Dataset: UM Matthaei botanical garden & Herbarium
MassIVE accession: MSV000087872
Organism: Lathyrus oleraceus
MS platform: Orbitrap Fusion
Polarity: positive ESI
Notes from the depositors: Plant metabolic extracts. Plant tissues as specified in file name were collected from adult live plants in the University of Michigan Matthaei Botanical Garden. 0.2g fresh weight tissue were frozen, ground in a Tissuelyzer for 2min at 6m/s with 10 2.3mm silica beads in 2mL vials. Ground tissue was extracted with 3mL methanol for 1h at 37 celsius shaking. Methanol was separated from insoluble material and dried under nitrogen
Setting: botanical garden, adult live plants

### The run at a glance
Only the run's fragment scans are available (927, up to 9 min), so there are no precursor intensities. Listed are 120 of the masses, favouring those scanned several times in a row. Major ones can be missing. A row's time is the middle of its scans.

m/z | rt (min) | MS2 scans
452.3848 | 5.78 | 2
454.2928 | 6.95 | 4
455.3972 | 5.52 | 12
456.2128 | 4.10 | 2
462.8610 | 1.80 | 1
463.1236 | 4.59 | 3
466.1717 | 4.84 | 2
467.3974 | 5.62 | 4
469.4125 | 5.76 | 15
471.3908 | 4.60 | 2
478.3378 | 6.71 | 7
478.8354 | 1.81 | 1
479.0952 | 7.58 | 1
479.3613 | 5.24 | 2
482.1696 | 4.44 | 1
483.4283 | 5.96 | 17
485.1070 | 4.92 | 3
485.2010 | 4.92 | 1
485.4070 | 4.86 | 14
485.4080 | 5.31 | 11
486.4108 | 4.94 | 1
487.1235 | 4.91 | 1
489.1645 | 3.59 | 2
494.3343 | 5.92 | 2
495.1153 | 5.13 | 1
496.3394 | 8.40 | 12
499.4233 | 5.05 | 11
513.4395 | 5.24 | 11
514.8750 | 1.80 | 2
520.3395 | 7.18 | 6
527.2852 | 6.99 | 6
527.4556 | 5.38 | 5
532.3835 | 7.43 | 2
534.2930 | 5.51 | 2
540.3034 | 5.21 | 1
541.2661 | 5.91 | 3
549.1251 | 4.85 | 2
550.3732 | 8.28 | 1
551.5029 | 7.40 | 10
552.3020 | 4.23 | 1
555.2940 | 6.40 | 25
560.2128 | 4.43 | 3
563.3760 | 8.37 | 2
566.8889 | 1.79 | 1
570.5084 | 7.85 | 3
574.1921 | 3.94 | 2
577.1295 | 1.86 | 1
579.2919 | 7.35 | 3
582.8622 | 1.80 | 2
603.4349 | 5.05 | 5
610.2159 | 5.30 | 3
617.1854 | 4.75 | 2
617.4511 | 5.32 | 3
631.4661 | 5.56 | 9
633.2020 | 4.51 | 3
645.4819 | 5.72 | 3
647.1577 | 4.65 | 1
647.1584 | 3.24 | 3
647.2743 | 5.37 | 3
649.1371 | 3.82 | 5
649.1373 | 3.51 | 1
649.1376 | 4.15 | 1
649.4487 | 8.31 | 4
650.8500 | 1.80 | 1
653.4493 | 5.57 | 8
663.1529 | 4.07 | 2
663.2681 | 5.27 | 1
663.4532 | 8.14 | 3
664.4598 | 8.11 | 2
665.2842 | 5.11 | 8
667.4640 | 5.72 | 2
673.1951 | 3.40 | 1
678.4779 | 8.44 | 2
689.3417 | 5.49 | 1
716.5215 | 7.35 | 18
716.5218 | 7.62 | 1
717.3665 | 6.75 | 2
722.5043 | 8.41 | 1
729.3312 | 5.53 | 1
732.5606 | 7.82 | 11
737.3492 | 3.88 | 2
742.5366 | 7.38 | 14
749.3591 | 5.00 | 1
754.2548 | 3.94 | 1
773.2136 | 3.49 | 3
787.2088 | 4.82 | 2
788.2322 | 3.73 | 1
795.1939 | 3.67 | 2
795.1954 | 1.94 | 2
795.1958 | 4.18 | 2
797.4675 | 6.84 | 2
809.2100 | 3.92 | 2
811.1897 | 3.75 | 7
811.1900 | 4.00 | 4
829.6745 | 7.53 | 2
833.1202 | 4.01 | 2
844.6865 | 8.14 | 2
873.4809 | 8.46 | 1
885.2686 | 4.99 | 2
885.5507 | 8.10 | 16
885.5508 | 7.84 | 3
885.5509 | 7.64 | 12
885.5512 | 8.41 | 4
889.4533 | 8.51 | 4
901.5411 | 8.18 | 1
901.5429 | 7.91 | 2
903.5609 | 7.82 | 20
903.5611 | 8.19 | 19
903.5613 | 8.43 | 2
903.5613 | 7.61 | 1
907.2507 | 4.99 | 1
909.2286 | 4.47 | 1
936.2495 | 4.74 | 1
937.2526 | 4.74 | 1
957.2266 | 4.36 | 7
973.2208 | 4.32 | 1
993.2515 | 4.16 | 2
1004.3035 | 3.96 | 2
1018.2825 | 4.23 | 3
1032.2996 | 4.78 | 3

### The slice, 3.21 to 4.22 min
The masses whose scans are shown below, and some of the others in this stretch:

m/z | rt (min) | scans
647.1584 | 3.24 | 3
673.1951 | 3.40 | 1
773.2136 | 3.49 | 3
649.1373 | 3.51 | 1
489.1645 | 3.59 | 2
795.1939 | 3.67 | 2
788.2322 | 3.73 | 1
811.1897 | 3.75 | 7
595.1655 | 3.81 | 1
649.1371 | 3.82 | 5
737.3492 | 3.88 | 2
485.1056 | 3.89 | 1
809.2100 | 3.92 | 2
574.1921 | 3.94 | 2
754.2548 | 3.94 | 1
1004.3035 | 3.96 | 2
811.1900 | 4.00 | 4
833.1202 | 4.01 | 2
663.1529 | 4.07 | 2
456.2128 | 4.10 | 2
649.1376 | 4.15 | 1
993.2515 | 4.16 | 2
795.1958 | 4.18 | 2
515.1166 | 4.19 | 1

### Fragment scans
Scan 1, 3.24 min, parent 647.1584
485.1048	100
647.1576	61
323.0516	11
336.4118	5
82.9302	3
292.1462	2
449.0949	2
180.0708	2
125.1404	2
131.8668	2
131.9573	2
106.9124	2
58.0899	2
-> Composition C28H32NaO16+; not identified further.
Peak assignments: 323.0516: C16H12NaO6+; 485.1048: C22H22NaO11+ (loss of C6H10O5); 647.1576: C28H32NaO16+ precursor

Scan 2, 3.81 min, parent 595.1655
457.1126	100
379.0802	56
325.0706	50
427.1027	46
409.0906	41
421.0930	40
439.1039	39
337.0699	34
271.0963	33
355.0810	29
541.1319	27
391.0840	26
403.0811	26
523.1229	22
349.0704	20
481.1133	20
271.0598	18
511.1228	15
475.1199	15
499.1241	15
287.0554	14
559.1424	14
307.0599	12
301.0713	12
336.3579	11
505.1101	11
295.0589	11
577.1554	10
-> Tentative: Vicenin 2 (C27H30O15, [M+H]+), O=c1cc(-c2ccc(O)cc2)oc2c(C3OC(CO)C(O)C(O)C3O)c(O)c(C3OC(CO)C(O)C(O)C3O)c(O)c12, or a close isomer. Ambiguous: 5,7-dihydroxy-3-(4-hydroxyphenyl)-6,8-bis[3,4,5-trihydroxy-6-(hydroxymethyl)oxan-2-yl]chromen-4-one (O=c1c(-c2ccc(O)cc2)coc2c(C3OC(CO)C(O)C(O)C3O)c(O)c(C3OC(CO)C(O)C(O)C3O)c(O)c12) fits too. Compound class: Phenylpropanoids and polyketides > Flavonoids.
Peak assignments: 287.0554: C15H11O6+; 295.0589: C17H11O5+; 307.0599: C18H11O5+; 325.0706: C18H13O6+; 337.0699: C19H13O6+; 355.0810: C19H15O7+; 427.1027: C22H19O9+ (loss of C5H12O6); 457.1126: C23H21O10+ (loss of C4H10O5); 481.1133: C25H21O10+; 499.1241: C25H23O11+; 511.1228: C26H23O11+; 523.1229: C27H23O11+; 541.1319: C27H25O12+ (loss of 3 H2O); 559.1424: C27H27O13+ (loss of 2 H2O)

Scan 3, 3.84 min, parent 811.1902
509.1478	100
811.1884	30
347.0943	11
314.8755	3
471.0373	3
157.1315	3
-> Ion formula probably C33H40NaO22+. Class: Flavonoids.
Ranked candidates for C33H40O22 [M+Na]+: O=c1c(OC2OC(COC3OC(CO)C(O)C(O)C3O)C(O)C(O)C2OC2OC(CO)C(O)C(O)C2O)c(-c2ccc(O)c(O)c2)oc2cc(O)cc(O)c12, p=0.12; O=c1c(O)c(-c2ccc(O)c(O)c2)oc2cc(OC3OC(CO)C(OC4OC(CO)C(OC5OC(CO)C(O)C(O)C5O)C(O)C4O)C(O)C3O)cc(O)c12, p=0.06; other, p=0.82
Peak assignments: 347.0943: C12H20NaO10+; 509.1478: C18H30NaO15+; 811.1884: C33H40NaO22+ precursor

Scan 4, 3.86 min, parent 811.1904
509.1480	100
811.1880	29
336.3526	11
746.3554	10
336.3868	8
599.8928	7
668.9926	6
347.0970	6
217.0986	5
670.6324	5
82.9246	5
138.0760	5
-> Ion formula probably C33H40NaO22+. Class: Flavonoids.
Ranked candidates for C33H40O22 [M+Na]+: O=c1c(O)c(-c2ccc(O)c(O)c2)oc2cc(OC3OC(CO)C(OC4OC(CO)C(OC5OC(CO)C(O)C(O)C5O)C(O)C4O)C(O)C3O)cc(O)c12, p=0.11; O=c1c(OC2OC(COC3OC(CO)C(O)C(O)C3O)C(O)C(O)C2OC2OC(CO)C(O)C(O)C2O)c(-c2ccc(O)c(O)c2)oc2cc(O)cc(O)c12, p=0.04; other, p=0.85

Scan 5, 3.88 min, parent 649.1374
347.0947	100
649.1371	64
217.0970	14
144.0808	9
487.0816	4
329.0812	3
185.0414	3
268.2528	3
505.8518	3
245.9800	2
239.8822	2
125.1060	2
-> [M+Na]+ of C27H30O17; probably Quercetin 3-O-sophoroside, O=c1c(OC2OC(CO)C(O)C(O)C2OC2OC(CO)C(O)C(O)C2O)c(-c2ccc(O)c(O)c2)oc2cc(O)cc(O)c12 or a near isomer. Class: Flavonoids.
Peak assignments: 347.0947: C12H20NaO10+; 649.1371: C27H30NaO17+ precursor

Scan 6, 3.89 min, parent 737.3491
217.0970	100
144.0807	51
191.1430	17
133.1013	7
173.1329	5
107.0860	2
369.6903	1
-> Fragments with one fitting formula: 144.0807 C10H10N+, 133.1013 C10H13+. Formula candidates: C36H53N2O14+, score 0.15.

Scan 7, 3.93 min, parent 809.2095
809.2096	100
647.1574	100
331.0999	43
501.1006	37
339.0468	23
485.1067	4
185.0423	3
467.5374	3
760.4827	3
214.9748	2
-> [M+Na]+ of C34H42O21; a weak lead is COc1ccc(-c2oc3cc(OC4OC(CO)C(O)C(O)C4O)cc(O)c3c(=O)c2OC2OC(COC3OC(C)C(O)C(O)C3O)C(O)C(O)C2O)cc1O or something close to it. Class: Flavonoids.
Ranked candidates for C34H42O21 [M+Na]+: COc1ccc(-c2oc3cc(OC4OC(CO)C(O)C(O)C4O)cc(O)c3c(=O)c2OC2OC(COC3OC(C)C(O)C(O)C3O)C(O)C(O)C2O)cc1O, p=0.24; COc1cc(-c2oc3cc(OC4OC(CO)C(O)C(O)C4O)cc(O)c3c(=O)c2OC2OC(COC3OC(C)C(O)C(O)C3O)C(O)C(O)C2O)ccc1O, p=0.15; COc1cc(-c2oc3cc(OC4OC(COC5OC(C)C(O)C(O)C5O)C(O)C(O)C4O)cc(O)c3c(=O)c2OC2OC(CO)C(O)C(O)C2O)ccc1O, p=0.11; other, p=0.50
Peak assignments: 331.0999: C12H20NaO9+; 339.0468: C16H12NaO7+; 485.1067: C22H22NaO11+; 501.1006: C22H22NaO12+; 647.1574: C28H32NaO16+ (loss of C6H10O5); 809.2096: C34H42NaO21+ precursor

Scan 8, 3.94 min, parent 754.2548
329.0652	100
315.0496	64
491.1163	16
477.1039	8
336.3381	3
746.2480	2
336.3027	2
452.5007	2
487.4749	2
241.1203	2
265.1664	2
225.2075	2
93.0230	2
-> Ion formula probably C32H45NNaO18+. This ion alone may not settle the call.
Peak assignments: 315.0496: C16H11O7+; 477.1039: C22H21O12+

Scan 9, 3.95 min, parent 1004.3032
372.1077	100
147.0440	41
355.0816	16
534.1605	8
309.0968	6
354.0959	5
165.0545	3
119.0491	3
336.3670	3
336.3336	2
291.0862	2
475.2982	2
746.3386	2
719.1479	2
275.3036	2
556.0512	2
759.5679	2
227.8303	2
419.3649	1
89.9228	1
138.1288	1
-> Ion C46H54NO24+, likely [M+H]+ of C46H53NO24; structure open.
Peak assignments: 147.0440: C9H7O2+; 309.0968: C15H17O7+; 354.0959: C19H16NO6+; 355.0816: C19H15O7+; 372.1077: C19H18NO7+

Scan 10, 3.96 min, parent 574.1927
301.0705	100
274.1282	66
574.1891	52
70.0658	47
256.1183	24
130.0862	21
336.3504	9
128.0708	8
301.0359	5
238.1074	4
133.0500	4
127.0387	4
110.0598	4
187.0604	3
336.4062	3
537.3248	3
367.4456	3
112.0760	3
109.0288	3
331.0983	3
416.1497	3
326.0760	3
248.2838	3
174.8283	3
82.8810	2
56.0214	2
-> Ion formula probably C28H32NO12+. This scan alone may not settle the call.
Peak assignments: 70.0658: C4H8N+; 128.0708: C6H10NO2+; 130.0862: C6H12NO2+; 133.0500: C5H9O4+; 238.1074: C12H16NO4+; 256.1183: C12H18NO5+; 274.1282: C12H20NO6+; 301.0359: C15H9O7+; 301.0705: C16H13O6+; 574.1891: C28H32NO12+ precursor

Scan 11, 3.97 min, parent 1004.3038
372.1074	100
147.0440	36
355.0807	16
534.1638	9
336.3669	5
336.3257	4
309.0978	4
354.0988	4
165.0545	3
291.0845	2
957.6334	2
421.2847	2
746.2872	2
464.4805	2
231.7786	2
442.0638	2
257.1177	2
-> Ion C46H54NO24+, likely [M+H]+ of C46H53NO24; structure open. Class: Indoles and derivatives.
Peak assignments: 147.0440: C9H7O2+; 355.0807: C19H15O7+; 372.1074: C19H18NO7+

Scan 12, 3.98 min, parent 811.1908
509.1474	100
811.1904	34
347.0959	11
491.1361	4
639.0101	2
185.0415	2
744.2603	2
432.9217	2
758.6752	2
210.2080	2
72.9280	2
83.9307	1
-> Ion formula probably C33H40NaO22+. Class: Flavonoids.

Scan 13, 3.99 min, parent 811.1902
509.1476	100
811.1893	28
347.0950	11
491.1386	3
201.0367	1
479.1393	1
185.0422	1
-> Ion formula probably C33H40NaO22+. Class: Flavonoids.
Peak assignments: 347.0950: C12H20NaO10+; 509.1476: C18H30NaO15+; 811.1893: C33H40NaO22+ precursor

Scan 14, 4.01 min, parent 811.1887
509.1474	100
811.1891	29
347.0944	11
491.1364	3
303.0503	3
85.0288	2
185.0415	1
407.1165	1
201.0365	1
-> Ion formula probably C33H40NaO22+. Class: Flavonoids.
Peak assignments: 347.0944: C12H20NaO10+; 811.1891: C33H40NaO22+ precursor

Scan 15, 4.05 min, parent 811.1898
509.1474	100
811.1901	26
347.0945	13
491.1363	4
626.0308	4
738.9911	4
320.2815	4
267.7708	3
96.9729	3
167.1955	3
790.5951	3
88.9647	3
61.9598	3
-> Ion formula probably C33H40NaO22+. This scan alone may not settle the call.
Ranked candidates for C33H40O22 [M+Na]+: O=c1c(O)c(-c2ccc(O)c(O)c2)oc2cc(OC3OC(CO)C(OC4OC(CO)C(OC5OC(CO)C(O)C(O)C5O)C(O)C4O)C(O)C3O)cc(O)c12, p=0.07; O=c1c(OC2OC(COC3OC(CO)C(O)C(O)C3O)C(O)C(O)C2OC2OC(CO)C(O)C(O)C2O)c(-c2ccc(O)c(O)c2)oc2cc(O)cc(O)c12, p=0.03; other, p=0.90
Peak assignments: 347.0945: C12H20NaO10+; 491.1363: C18H28NaO14+; 811.1901: C33H40NaO22+ precursor

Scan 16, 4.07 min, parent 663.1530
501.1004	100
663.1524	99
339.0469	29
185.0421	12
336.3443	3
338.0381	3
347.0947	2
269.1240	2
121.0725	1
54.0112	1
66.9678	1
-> Ion C28H32NaO17+, likely [M+Na]+ of C28H32O17; structure open.
Ranked candidates for C28H32O17 [M+Na]+: Isorhamnetin-3,7-di-O-glucoside, COc1cc(-c2oc3cc(OC4OC(CO)C(O)C(O)C4O)cc(O)c3c(=O)c2OC2OC(CO)C(O)C(O)C2O)ccc1O, p=0.18; COc1cc(-c2oc3cc(O)cc(O)c3c(=O)c2OC2OC(CO)C(O)C(O)C2O)ccc1OC1OC(CO)C(O)C(O)C1O, p=0.10; other, p=0.72
Peak assignments: 185.0421: C6H10NaO5+; 339.0469: C16H12NaO7+; 501.1004: C22H22NaO12+ (loss of C6H10O5); 663.1524: C28H32NaO17+ precursor

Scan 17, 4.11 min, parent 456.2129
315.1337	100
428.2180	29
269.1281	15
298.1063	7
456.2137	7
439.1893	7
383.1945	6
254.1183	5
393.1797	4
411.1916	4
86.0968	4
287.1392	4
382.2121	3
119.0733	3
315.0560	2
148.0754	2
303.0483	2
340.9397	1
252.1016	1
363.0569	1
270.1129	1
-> [M+H]+ of C24H29N3O6; a weak lead is Renieramide, CC(C)CC1NC(=O)C(N)Cc2ccc(O)c(c2)Oc2ccc(cc2)CC(C(=O)O)NC1=O or something close to it. Class: Carboxylic acids and derivatives.
Peak assignments: 254.1183: C16H16NO2+; 269.1281: C16H17N2O2+ (loss of C8H13NO4); 298.1063: C17H16NO4+ (loss of C7H14N2O2); 315.1337: C17H19N2O4+ (loss of C7H11NO2); 393.1797: C23H25N2O4+ (loss of CH5NO2); 411.1916: C23H27N2O5+ (loss of CH3NO); 428.2180: C23H30N3O5+ (loss of CO); 456.2137: C24H30N3O6+ precursor

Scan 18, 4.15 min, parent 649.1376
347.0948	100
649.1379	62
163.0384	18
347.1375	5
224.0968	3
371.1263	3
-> Composition C27H30NaO17+; not identified further. Class: Flavonoids.
Ranked candidates for C27H30O17 [M+Na]+: Hypoletin 8-gentiobioside, O=c1cc(-c2ccc(O)c(O)c2)oc2c(OC3OC(COC4OC(CO)C(O)C(O)C4O)C(O)C(O)C3O)c(O)cc(O)c12, p=0.06; O=c1cc(-c2cc(O)c(O)c(OC3OC(COC4OC(CO)C(O)C(O)C4O)C(O)C(O)C3O)c2)oc2cc(O)cc(O)c12, p=0.04; O=c1cc(-c2ccc(O)c(O)c2)oc2cc(OC3OC(COC4OC(CO)C(O)C(O)C4O)C(O)C(O)C3O)c(O)c(O)c12, p=0.04; 6-hydroxyluteolin 7-O-laminaribioside, O=c1cc(-c2ccc(O)c(O)c2)oc2cc(OC3OC(CO)C(O)C(OC4OC(CO)C(O)C(O)C4O)C3O)c(O)c(O)c12, p=0.03; other, p=0.83
Peak assignments: 163.0384: C9H7O3+; 347.0948: C12H20NaO10+; 649.1379: C27H30NaO17+ precursor

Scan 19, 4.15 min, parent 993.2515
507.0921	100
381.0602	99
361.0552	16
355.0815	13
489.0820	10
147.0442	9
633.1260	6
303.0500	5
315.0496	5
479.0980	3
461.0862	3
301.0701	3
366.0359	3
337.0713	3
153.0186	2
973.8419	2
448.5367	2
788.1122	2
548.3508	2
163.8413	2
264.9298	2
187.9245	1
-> Ion formula probably C44H49O26+. This ion alone may not settle the call.
Peak assignments: 147.0442: C9H7O2+; 303.0500: C15H11O7+; 315.0496: C16H11O7+; 355.0815: C19H15O7+; 361.0552: C17H13O9+; 381.0602: C20H13O8+; 489.0820: C26H17O10+; 507.0921: C26H19O11+; 633.1260: C32H25O14+

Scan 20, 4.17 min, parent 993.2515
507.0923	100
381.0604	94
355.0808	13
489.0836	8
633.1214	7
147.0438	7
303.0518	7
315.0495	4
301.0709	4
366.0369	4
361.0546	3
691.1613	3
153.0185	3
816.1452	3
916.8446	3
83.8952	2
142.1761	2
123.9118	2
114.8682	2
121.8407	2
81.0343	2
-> Ion formula probably C44H49O26+. This ion alone may not settle the call.
Peak assignments: 147.0438: C9H7O2+; 301.0709: C16H13O6+; 315.0495: C16H11O7+; 355.0808: C19H15O7+; 381.0604: C20H13O8+; 489.0836: C26H17O10+; 507.0923: C26H19O11+; 633.1214: C32H25O14+

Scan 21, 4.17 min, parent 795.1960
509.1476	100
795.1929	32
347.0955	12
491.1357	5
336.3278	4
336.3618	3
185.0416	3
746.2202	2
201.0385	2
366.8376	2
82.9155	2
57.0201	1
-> Ion C33H40NaO21+, likely [M+Na]+ of C33H40O21; structure open. Class: Flavonoids.
Ranked candidates for C33H40O21 [M+Na]+: Kaempferol 3-sophorotrioside, O=c1c(OC2OC(CO)C(O)C(O)C2OC2OC(CO)C(O)C(O)C2OC2OC(CO)C(O)C(O)C2O)c(-c2ccc(O)cc2)oc2cc(O)cc(O)c12, p=0.12; other, p=0.88
Peak assignments: 347.0955: C12H20NaO10+; 491.1357: C18H28NaO14+; 509.1476: C18H30NaO15+; 795.1929: C33H40NaO21+ precursor

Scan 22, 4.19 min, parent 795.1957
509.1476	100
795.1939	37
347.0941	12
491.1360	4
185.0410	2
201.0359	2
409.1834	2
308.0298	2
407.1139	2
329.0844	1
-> Ion C33H40NaO21+, likely [M+Na]+ of C33H40O21; structure open. Class: Flavonoids.
Ranked candidates for C33H40O21 [M+Na]+: Kaempferol 3-sophorotrioside, O=c1c(OC2OC(CO)C(O)C(O)C2OC2OC(CO)C(O)C(O)C2OC2OC(CO)C(O)C(O)C2O)c(-c2ccc(O)cc2)oc2cc(O)cc(O)c12, p=0.12; other, p=0.88
Peak assignments: 347.0941: C12H20NaO10+; 509.1476: C18H30NaO15+; 795.1939: C33H40NaO21+ precursor

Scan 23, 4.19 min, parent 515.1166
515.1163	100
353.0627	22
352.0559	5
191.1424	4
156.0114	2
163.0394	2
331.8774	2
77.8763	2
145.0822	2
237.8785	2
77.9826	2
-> Composition C23H24NaO12+; not identified further.
Ranked candidates for C23H24O12 [M+Na]+: COc1cc(-c2oc3cc(=O)cc(O)c-3cc2OC2OC(CO)C(O)C(O)C2O)cc(OC)c1O, p=0.22; COc1cc(OC)cc(-c2oc3cc(OC4OC(CO)C(O)C(O)C4O)cc(O)c3c(=O)c2O)c1, p=0.06; COc1ccc(-c2oc3cc(OC4OC(CO)C(O)C(O)C4O)cc(O)c3c(=O)c2O)cc1OC, p=0.05; other, p=0.67
Peak assignments: 163.0394: C9H7O3+; 191.1424: C13H19O+; 352.0559: C17H13NaO7+•; 353.0627: C17H14NaO7+ (loss of C6H10O5); 515.1163: C23H24NaO12+ precursor

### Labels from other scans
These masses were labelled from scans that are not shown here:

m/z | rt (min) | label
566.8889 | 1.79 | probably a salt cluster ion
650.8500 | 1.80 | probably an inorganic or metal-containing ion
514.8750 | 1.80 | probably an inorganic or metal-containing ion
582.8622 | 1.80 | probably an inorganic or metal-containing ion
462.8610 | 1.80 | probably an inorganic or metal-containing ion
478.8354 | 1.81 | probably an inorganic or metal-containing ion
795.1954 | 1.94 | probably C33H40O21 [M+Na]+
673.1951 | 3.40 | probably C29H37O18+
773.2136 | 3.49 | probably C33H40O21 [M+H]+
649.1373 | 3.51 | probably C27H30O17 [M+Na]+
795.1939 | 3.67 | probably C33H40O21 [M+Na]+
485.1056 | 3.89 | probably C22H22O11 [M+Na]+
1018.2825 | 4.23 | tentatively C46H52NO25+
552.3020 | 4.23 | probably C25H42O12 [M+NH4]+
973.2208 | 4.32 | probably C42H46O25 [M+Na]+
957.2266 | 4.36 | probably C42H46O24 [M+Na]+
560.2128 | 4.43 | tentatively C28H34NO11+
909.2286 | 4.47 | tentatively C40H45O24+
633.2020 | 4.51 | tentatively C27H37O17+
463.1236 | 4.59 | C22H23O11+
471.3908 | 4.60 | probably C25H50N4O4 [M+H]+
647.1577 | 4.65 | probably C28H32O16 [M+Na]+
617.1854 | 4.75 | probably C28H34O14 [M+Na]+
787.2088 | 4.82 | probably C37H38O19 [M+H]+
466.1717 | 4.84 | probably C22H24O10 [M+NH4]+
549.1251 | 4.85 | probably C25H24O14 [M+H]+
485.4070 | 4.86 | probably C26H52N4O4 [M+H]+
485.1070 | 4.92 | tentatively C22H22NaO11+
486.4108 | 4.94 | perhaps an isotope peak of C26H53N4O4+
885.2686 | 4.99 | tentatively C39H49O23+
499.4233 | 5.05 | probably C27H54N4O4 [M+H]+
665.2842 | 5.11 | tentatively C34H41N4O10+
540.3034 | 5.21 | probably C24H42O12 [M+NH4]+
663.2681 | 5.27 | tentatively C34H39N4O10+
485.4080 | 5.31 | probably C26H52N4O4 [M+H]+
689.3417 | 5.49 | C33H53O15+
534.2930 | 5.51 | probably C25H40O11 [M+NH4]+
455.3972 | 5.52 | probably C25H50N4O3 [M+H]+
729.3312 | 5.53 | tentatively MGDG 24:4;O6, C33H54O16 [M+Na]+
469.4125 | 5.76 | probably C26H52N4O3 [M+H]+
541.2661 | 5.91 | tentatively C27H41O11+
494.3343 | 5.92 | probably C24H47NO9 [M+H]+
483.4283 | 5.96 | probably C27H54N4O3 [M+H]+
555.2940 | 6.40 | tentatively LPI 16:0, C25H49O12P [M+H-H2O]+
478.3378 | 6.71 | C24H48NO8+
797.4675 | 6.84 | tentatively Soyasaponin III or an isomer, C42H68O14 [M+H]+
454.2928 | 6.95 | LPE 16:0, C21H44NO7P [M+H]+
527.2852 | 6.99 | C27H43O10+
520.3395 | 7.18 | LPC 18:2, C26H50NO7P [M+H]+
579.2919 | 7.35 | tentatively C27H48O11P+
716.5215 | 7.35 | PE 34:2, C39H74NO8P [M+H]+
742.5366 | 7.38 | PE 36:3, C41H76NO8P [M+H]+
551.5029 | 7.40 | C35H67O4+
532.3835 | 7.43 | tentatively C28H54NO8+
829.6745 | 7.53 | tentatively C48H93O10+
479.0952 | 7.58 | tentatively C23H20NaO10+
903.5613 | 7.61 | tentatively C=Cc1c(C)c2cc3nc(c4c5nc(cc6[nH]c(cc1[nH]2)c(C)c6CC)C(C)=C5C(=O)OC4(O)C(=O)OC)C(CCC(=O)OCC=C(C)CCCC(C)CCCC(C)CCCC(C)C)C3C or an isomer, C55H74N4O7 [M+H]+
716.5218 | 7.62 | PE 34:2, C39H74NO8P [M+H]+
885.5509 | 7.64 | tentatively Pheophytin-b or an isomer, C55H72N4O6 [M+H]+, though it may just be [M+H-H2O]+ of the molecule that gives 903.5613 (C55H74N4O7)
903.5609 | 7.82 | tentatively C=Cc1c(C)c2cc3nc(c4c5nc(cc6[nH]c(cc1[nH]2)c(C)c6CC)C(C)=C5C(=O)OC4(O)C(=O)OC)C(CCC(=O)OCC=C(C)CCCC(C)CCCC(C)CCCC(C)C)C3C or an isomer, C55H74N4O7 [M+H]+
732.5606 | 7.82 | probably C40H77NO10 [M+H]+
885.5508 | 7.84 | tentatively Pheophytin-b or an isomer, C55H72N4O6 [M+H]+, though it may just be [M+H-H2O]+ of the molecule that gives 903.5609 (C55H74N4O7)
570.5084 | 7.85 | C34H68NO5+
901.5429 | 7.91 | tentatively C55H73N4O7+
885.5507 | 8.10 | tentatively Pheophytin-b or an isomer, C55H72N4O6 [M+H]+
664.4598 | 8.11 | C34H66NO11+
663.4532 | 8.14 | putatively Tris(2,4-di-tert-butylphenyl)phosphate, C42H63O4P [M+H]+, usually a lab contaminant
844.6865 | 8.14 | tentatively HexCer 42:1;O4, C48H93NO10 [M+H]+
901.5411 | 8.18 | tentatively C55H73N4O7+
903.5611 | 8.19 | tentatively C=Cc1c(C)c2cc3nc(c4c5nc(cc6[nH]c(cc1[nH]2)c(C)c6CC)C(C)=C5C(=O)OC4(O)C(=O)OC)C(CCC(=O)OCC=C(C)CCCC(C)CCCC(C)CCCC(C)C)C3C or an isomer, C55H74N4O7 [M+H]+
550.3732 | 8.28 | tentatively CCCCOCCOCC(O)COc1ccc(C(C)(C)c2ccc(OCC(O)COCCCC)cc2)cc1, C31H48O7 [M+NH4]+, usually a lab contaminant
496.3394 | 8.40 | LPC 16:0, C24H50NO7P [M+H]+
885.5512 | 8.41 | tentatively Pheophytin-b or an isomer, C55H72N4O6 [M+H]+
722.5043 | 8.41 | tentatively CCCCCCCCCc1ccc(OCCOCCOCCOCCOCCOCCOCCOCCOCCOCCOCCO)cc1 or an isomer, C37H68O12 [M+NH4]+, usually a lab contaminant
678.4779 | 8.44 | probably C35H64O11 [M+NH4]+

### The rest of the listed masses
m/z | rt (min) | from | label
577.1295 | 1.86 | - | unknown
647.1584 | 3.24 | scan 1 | C28H32NaO16+
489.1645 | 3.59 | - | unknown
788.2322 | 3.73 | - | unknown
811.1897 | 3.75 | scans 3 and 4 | tentatively C33H40NaO22+
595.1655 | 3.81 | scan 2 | tentatively Vicenin 2 or an isomer, C27H30O15 [M+H]+
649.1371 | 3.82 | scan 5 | likely Quercetin 3-O-sophoroside or an isomer, C27H30O17 [M+Na]+
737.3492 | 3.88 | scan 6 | unknown
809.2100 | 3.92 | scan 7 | tentatively COc1ccc(-c2oc3cc(OC4OC(CO)C(O)C(O)C4O)cc(O)c3c(=O)c2OC2OC(COC3OC(C)C(O)C(O)C3O)C(O)C(O)C2O)cc1O or an isomer, C34H42O21 [M+Na]+
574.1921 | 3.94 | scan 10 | tentatively C28H32NO12+
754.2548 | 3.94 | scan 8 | tentatively C32H45NNaO18+
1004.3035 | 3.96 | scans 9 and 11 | probably C46H53NO24 [M+H]+
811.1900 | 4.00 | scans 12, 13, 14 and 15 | tentatively C33H40NaO22+
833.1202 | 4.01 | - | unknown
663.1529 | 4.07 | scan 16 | probably C28H32O17 [M+Na]+
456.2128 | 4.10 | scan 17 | tentatively Renieramide or an isomer, C24H29N3O6 [M+H]+
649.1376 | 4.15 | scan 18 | C27H30NaO17+
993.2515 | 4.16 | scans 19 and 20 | tentatively C44H49O26+
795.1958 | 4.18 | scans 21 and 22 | probably C33H40O21 [M+Na]+
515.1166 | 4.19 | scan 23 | C23H24NaO12+
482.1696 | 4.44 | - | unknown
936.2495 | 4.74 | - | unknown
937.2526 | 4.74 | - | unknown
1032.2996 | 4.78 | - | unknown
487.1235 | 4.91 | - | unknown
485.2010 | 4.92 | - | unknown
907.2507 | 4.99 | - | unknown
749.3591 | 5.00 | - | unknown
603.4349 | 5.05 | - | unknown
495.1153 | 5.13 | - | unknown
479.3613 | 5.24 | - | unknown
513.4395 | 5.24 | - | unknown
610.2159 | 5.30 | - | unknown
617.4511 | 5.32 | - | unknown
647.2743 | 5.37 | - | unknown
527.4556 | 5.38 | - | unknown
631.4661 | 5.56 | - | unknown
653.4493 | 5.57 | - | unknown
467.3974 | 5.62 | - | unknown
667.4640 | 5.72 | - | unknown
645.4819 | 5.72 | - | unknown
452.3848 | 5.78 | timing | probably [M+H-NH3]+ of the molecule that gives 469.4125 (C26H52N4O3)
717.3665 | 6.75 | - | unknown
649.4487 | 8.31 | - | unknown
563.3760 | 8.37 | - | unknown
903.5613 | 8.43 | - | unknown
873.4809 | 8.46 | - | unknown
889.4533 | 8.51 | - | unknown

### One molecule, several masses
- At 5.76 min, 2 masses probably come from one molecule, C26H52N4O3: 469.4125 [M+H]+ and 452.3848 [M+H-NH3]+.